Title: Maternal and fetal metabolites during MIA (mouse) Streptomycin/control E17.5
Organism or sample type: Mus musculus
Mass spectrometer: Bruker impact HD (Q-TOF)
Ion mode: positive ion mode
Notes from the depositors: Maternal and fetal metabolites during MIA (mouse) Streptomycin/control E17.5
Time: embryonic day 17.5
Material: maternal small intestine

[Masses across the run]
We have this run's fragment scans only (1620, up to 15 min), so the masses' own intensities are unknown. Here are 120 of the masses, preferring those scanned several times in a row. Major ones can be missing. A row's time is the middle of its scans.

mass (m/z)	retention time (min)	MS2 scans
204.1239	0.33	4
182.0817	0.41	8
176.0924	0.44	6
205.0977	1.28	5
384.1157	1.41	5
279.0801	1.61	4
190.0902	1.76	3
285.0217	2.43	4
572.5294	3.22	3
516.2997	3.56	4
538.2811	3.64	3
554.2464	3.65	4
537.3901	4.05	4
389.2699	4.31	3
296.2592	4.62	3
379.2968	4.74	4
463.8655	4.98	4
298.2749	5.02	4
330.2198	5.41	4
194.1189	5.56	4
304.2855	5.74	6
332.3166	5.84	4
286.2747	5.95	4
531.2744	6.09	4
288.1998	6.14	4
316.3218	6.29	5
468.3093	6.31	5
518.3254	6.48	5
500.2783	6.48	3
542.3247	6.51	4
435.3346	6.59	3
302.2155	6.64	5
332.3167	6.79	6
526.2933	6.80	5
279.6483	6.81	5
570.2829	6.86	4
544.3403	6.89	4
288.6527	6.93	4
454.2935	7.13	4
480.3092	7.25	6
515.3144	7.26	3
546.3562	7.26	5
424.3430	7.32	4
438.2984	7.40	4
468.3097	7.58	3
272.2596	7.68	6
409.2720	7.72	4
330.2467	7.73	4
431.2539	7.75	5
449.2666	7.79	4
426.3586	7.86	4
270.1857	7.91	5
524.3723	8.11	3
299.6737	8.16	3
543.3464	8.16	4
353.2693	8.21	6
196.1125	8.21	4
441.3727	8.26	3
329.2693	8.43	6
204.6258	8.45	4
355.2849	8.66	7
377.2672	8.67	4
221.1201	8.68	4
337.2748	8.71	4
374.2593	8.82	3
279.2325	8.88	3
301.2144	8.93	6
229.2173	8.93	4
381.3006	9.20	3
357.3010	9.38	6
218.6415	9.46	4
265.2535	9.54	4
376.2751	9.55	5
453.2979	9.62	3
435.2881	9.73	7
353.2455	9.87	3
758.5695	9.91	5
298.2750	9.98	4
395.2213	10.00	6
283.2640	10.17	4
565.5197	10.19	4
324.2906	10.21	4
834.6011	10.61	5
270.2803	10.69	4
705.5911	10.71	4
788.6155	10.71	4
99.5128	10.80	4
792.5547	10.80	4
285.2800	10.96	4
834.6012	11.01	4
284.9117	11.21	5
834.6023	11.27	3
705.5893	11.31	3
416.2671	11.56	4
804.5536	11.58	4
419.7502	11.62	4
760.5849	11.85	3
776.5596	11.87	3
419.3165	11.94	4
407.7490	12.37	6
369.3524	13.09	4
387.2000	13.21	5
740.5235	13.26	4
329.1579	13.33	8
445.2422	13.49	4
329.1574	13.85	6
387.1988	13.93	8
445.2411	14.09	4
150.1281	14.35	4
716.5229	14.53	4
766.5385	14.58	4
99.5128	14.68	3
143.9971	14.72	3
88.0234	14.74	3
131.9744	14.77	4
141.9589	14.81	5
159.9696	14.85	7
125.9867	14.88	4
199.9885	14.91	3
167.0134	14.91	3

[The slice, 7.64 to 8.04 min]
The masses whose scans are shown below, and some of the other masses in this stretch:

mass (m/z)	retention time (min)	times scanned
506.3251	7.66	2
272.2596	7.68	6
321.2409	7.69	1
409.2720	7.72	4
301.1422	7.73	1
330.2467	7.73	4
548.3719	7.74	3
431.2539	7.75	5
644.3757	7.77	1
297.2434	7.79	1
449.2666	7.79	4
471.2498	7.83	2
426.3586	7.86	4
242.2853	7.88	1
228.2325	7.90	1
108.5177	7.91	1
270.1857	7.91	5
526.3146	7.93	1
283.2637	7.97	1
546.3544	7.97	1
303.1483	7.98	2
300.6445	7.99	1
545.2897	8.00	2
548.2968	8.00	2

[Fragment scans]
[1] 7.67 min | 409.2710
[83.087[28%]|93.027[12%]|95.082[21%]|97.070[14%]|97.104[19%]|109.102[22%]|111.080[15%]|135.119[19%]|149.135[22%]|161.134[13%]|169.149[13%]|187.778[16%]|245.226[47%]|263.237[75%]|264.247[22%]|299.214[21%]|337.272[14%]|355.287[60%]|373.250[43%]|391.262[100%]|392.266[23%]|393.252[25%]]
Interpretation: Losses from the precursor: 2 H2O to 373.250. Fragments with one fitting formula: 109.102 C8H13+.

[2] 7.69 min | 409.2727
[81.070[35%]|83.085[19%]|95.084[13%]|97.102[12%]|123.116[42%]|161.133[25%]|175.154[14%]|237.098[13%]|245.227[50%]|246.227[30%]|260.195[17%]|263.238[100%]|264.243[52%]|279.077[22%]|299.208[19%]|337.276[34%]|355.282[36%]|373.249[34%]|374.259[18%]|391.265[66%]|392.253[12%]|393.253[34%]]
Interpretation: Fragments with one fitting formula: 161.133 C12H17+, 123.116 C9H15+, 83.085 C6H11+, 81.070 C6H9+.

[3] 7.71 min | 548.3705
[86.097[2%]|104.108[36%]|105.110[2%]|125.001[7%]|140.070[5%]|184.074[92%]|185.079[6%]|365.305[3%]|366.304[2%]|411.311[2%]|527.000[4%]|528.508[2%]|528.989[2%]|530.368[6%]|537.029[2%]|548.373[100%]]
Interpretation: Fragments are those of a lysophosphatidylcholine. Mass fits LPC 20:2, C28H54NO7P, as [M+H]+. The chain is known only by its carbons and double bonds.
Peaks:
104.108: C5H14NO+
140.070: C7H10NO2+
184.074: C5H15NO4P+
548.373: C28H55NO7P+ (precursor)

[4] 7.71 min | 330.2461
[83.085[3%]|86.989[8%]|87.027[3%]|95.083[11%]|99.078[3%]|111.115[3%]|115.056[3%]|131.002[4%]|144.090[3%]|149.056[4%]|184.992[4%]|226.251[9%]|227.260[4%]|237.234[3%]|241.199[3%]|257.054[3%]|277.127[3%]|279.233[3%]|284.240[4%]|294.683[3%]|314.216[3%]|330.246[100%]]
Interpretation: Tentative composition C18H36NO2S+. A better scan would help confirm this.

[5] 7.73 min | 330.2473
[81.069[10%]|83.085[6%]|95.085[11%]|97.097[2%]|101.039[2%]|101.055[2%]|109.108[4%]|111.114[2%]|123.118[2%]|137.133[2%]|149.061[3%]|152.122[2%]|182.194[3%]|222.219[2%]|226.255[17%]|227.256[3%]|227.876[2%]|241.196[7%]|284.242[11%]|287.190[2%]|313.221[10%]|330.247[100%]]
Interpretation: Tentative composition C18H36NO2S+. A better scan would help confirm this.

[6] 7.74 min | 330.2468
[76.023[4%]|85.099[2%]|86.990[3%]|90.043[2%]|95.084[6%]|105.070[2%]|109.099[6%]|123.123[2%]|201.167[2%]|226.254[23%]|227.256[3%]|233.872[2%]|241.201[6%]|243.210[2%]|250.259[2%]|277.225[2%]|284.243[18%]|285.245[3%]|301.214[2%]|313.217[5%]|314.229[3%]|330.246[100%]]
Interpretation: Tentative composition C18H36NO2S+. A better scan would help confirm this.

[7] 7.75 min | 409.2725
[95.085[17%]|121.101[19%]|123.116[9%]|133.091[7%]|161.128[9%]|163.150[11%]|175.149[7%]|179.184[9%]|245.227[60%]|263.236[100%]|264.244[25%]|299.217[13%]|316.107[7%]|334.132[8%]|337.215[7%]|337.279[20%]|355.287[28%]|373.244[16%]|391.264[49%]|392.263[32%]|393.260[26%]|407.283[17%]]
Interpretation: Tentative formulas, best first: C27H37O3+, score 0.54. Assuming C27H37O3+: peaks explained: 391.264 C27H35O2+, 337.215 C23H29O2+, 263.236 C18H31O+, 245.227 C18H29+, 175.149 C13H19+, 123.116 C9H15+, 121.101 C9H13+, 95.085 C7H11+.

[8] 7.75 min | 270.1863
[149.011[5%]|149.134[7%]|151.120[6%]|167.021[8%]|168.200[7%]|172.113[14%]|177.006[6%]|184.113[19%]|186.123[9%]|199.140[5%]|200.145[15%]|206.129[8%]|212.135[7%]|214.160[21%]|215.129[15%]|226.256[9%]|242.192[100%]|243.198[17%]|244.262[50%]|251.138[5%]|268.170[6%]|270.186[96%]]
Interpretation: The ion is C18H24NO+. A better scan would help confirm this.

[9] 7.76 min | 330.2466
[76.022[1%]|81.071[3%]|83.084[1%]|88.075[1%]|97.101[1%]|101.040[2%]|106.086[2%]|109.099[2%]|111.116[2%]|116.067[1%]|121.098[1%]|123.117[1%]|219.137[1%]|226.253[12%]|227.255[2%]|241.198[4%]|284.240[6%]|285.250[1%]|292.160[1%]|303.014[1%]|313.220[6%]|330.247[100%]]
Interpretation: Tentative composition C18H36NO2S+. Estimated probability 0.83.
Peaks:
76.022: C2H6NS+
88.075: C4H10NO+
97.101: C7H13+
106.086: C4H12NO2+
111.116: C8H15+
123.117: C9H15+
226.253: C15H32N+
241.198: C15H29S+ (C3H7NO2 lost)
313.220: C18H33O2S+ (NH3 lost)
330.247: C18H36NO2S+ (precursor)

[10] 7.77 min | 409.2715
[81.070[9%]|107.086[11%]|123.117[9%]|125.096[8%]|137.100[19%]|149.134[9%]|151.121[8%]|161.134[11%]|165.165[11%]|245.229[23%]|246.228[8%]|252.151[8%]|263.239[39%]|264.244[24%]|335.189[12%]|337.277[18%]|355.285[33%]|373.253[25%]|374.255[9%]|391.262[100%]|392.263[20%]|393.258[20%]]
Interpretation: Losses from the precursor: H2O to 391.262. Fragments with one fitting formula: 123.117 C9H15+, 107.086 C8H11+, 81.070 C6H9+.

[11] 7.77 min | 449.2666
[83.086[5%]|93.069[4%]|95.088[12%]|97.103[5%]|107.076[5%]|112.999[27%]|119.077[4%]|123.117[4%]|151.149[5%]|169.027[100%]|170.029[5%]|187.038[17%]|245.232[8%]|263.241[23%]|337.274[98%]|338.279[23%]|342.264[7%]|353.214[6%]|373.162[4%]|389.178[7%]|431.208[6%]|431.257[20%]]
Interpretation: Tentatively CCCCCC=CCC=CCCCCCCCC(=O)OCC(O)COP(=O)(O)OC or a related isomer (C22H41O7P, [M+H]+). Estimated probability 0.55. Likely class: Glycerophospholipids. A better scan would help confirm this.
Peaks:
83.086: C6H11+
112.999: CH6O4P+
123.117: C9H15+
151.149: C11H19+
169.027: C4H10O5P+
337.274: C21H37O3+
431.257: C22H40O6P+ (H2O lost)

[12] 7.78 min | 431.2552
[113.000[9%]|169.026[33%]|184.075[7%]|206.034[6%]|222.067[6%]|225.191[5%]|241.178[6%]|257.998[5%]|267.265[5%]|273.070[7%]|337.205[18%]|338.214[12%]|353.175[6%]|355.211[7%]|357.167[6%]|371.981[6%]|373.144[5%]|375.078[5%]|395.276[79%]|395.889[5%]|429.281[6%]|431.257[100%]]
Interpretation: Tentative composition C22H40O6P+. This ion alone may not settle the call.

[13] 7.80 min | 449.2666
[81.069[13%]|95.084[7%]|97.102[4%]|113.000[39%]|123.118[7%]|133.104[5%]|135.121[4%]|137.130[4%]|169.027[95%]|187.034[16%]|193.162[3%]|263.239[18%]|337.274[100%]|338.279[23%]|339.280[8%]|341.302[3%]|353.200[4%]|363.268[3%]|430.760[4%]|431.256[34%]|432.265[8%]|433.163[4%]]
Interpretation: Tentatively CCCCCC=CCC=CCCCCCCCC(=O)OCC(O)COP(=O)(O)OC or a related isomer (C22H41O7P, [M+H]+). Estimated probability 0.52.
Peaks:
81.069: C6H9+
113.000: CH6O4P+
123.118: C9H15+
169.027: C4H10O5P+
263.239: C18H31O+
337.274: C21H37O3+
431.256: C22H40O6P+ (H2O lost)
Ranked candidates for C22H41O7P [M+H]+:
CCCCCC=CCC=CCCCCCCCC(=O)OCC(O)COP(=O)(O)OC: 34%
CCCCCC=CCC=CCCCCCCCC(=O)OC(CO)COP(=O)(O)OC (in silico): 4%
none of these: 62%

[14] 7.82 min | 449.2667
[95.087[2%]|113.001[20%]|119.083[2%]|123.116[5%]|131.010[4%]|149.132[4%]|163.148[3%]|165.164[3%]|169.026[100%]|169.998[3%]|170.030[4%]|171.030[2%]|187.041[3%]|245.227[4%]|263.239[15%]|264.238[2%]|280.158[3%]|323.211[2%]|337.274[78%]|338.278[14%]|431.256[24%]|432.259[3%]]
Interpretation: Tentatively CCCCCC=CCC=CCCCCCCCC(=O)OCC(O)COP(=O)(O)OC or a related isomer (C22H41O7P, [M+H]+). Estimated probability 0.52.
Peaks:
113.001: CH6O4P+
169.026: C4H10O5P+
245.227: C18H29+
337.274: C21H37O3+
431.256: C22H40O6P+ (H2O lost)
Ranked candidates for C22H41O7P [M+H]+:
CCCCCC=CCC=CCCCCCCCC(=O)OCC(O)COP(=O)(O)OC: 33%
CCCCCC=CCC=CCCCCCCCC(=O)OC(CO)COP(=O)(O)OC (in silico): 4%
none of these: 63%

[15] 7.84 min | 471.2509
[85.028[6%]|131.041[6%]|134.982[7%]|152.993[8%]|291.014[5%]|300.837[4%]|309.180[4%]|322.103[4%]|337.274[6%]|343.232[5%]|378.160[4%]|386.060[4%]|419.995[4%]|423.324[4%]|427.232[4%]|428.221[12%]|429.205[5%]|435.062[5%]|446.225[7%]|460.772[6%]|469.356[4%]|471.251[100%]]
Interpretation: Comes out with scan 11, and the two masses fit one molecule, C22H41O7P, as [M+H]+ there and [M+Na]+ here. So this ion is probably C22H41NaO7P+.

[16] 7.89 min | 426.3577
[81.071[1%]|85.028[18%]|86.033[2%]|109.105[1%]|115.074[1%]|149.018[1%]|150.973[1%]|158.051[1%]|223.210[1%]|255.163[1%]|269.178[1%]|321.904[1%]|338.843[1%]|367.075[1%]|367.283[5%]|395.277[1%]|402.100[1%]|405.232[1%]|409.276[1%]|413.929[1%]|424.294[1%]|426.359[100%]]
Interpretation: Level 3: CAR 18:1 | C25H47NO4 | [M+H]+.
Peaks:
81.071: C6H9+
85.028: C4H5O2+
367.283: C22H39O4+ (C3H9N lost)
426.359: C25H48NO4+ (precursor)

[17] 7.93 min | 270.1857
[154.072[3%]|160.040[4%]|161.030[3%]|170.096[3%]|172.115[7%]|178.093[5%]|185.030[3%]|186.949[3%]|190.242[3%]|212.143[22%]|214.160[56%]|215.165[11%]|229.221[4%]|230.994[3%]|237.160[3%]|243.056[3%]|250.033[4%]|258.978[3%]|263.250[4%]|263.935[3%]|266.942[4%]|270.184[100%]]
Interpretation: C18H24NO+; most likely C18H23NO as [M+H]+. No structure assigned. Estimated probability 0.90.
Peaks:
170.096: C12H12N+
212.143: C15H18N+ (C3H6O lost)
214.160: C15H20N+ (C3H4O lost)
270.184: C18H24NO+ (precursor)
Ranked candidates:
Allylprodine, C=CCC1CN(C)CCC1(OC(=O)CC)c1ccccc1 as [M+H-H2O]+: 7%
C=C(C=C(N=C(C)C)C(=O)CC)c1cccc(CC)c1 as [M+H]+: 3%
none of these: 90%

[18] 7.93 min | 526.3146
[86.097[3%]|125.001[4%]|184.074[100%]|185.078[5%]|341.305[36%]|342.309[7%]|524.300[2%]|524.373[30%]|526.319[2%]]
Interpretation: [M+H]+ of LPS 18:0, C24H48NO9P. Estimated probability 0.91.
Peaks:
184.074: C5H15NO4P+
341.305: C21H41O3+
526.319: C24H49NO9P+ (precursor)

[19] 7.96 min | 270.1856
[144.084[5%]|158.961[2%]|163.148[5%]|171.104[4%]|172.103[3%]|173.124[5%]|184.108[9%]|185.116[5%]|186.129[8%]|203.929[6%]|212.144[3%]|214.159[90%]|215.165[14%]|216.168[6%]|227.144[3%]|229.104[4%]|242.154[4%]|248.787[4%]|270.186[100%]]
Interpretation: C18H24NO+; most likely C18H23NO as [M+H]+. No structure assigned. A better scan would help confirm this. Estimated probability 0.84.
Peaks:
163.148: C12H19+
186.129: C13H16N+ (C5H8O lost)
214.159: C15H20N+ (C3H4O lost)
242.154: C16H20NO+ (C2H4 lost)
270.186: C18H24NO+ (precursor)

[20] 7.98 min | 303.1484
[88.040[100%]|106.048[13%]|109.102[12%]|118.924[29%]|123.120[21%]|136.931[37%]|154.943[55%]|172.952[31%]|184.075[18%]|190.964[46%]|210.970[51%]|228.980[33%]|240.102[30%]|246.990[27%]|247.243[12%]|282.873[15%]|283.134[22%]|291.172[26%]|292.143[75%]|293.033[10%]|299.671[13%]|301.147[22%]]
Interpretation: Fragments with one fitting formula: 109.102 C8H13+.

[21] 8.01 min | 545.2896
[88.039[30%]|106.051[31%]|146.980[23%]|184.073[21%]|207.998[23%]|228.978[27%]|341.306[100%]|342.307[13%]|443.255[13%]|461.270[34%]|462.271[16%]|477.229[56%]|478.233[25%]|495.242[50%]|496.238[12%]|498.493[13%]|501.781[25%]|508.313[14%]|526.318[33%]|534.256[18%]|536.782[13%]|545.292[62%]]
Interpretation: Fragments with one fitting formula: 106.051 C3H8NO3+, 88.039 C3H6NO2+.

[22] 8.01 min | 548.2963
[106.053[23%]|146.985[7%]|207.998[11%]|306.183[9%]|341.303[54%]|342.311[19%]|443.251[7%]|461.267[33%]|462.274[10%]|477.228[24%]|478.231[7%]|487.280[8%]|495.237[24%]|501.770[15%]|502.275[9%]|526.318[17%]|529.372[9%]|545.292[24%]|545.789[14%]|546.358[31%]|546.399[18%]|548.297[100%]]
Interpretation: Comes out with scan 18, and the two masses fit one molecule, C24H48NO9P, as [M+H]+ there and [M+Na]+ here. That would make the ion C24H48NNaO9P+.

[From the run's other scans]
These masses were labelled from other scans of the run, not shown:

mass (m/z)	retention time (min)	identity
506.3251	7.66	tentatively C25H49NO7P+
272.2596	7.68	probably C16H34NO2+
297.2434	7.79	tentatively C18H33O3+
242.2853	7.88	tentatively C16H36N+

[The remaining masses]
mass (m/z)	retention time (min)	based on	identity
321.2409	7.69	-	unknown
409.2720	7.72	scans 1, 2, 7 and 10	unknown
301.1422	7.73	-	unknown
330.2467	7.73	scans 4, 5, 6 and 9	tentatively C18H36NO2S+
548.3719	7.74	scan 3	LPC 20:2, C28H54NO7P [M+H]+
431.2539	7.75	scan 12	tentatively C22H40O6P+
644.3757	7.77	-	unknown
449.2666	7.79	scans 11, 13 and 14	tentatively CCCCCC=CCC=CCCCCCCCC(=O)OCC(O)COP(=O)(O)OC or an isomer, C22H41O7P [M+H]+
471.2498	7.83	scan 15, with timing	probably [M+Na]+ of the molecule that gives 449.2666 (tentatively CCCCCC=CCC=CCCCCCCCC(=O)OCC(O)COP(=O)(O)OC or an isomer)
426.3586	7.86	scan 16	CAR 18:1, C25H47NO4 [M+H]+
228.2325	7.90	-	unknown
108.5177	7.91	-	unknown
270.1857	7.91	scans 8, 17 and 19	probably C18H23NO [M+H]+
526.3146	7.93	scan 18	LPS 18:0, C24H48NO9P [M+H]+
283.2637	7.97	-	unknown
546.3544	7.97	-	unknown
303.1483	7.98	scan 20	unknown
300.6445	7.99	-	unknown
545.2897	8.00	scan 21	unknown
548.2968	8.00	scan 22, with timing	probably [M+Na]+ of the molecule that gives 526.3146 (LPS 18:0)

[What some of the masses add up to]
- At 7.79 min, 2 masses probably come from one molecule, tentatively CCCCCC=CCC=CCCCCCCCC(=O)OCC(O)COP(=O)(O)OC or an isomer (C22H41O7P): 449.2666 [M+H]+ and 471.2498 [M+Na]+.
- At 7.93 min, 2 masses probably come from one molecule, LPS 18:0 (C24H48NO9P): 526.3146 [M+H]+ and 548.2968 [M+Na]+.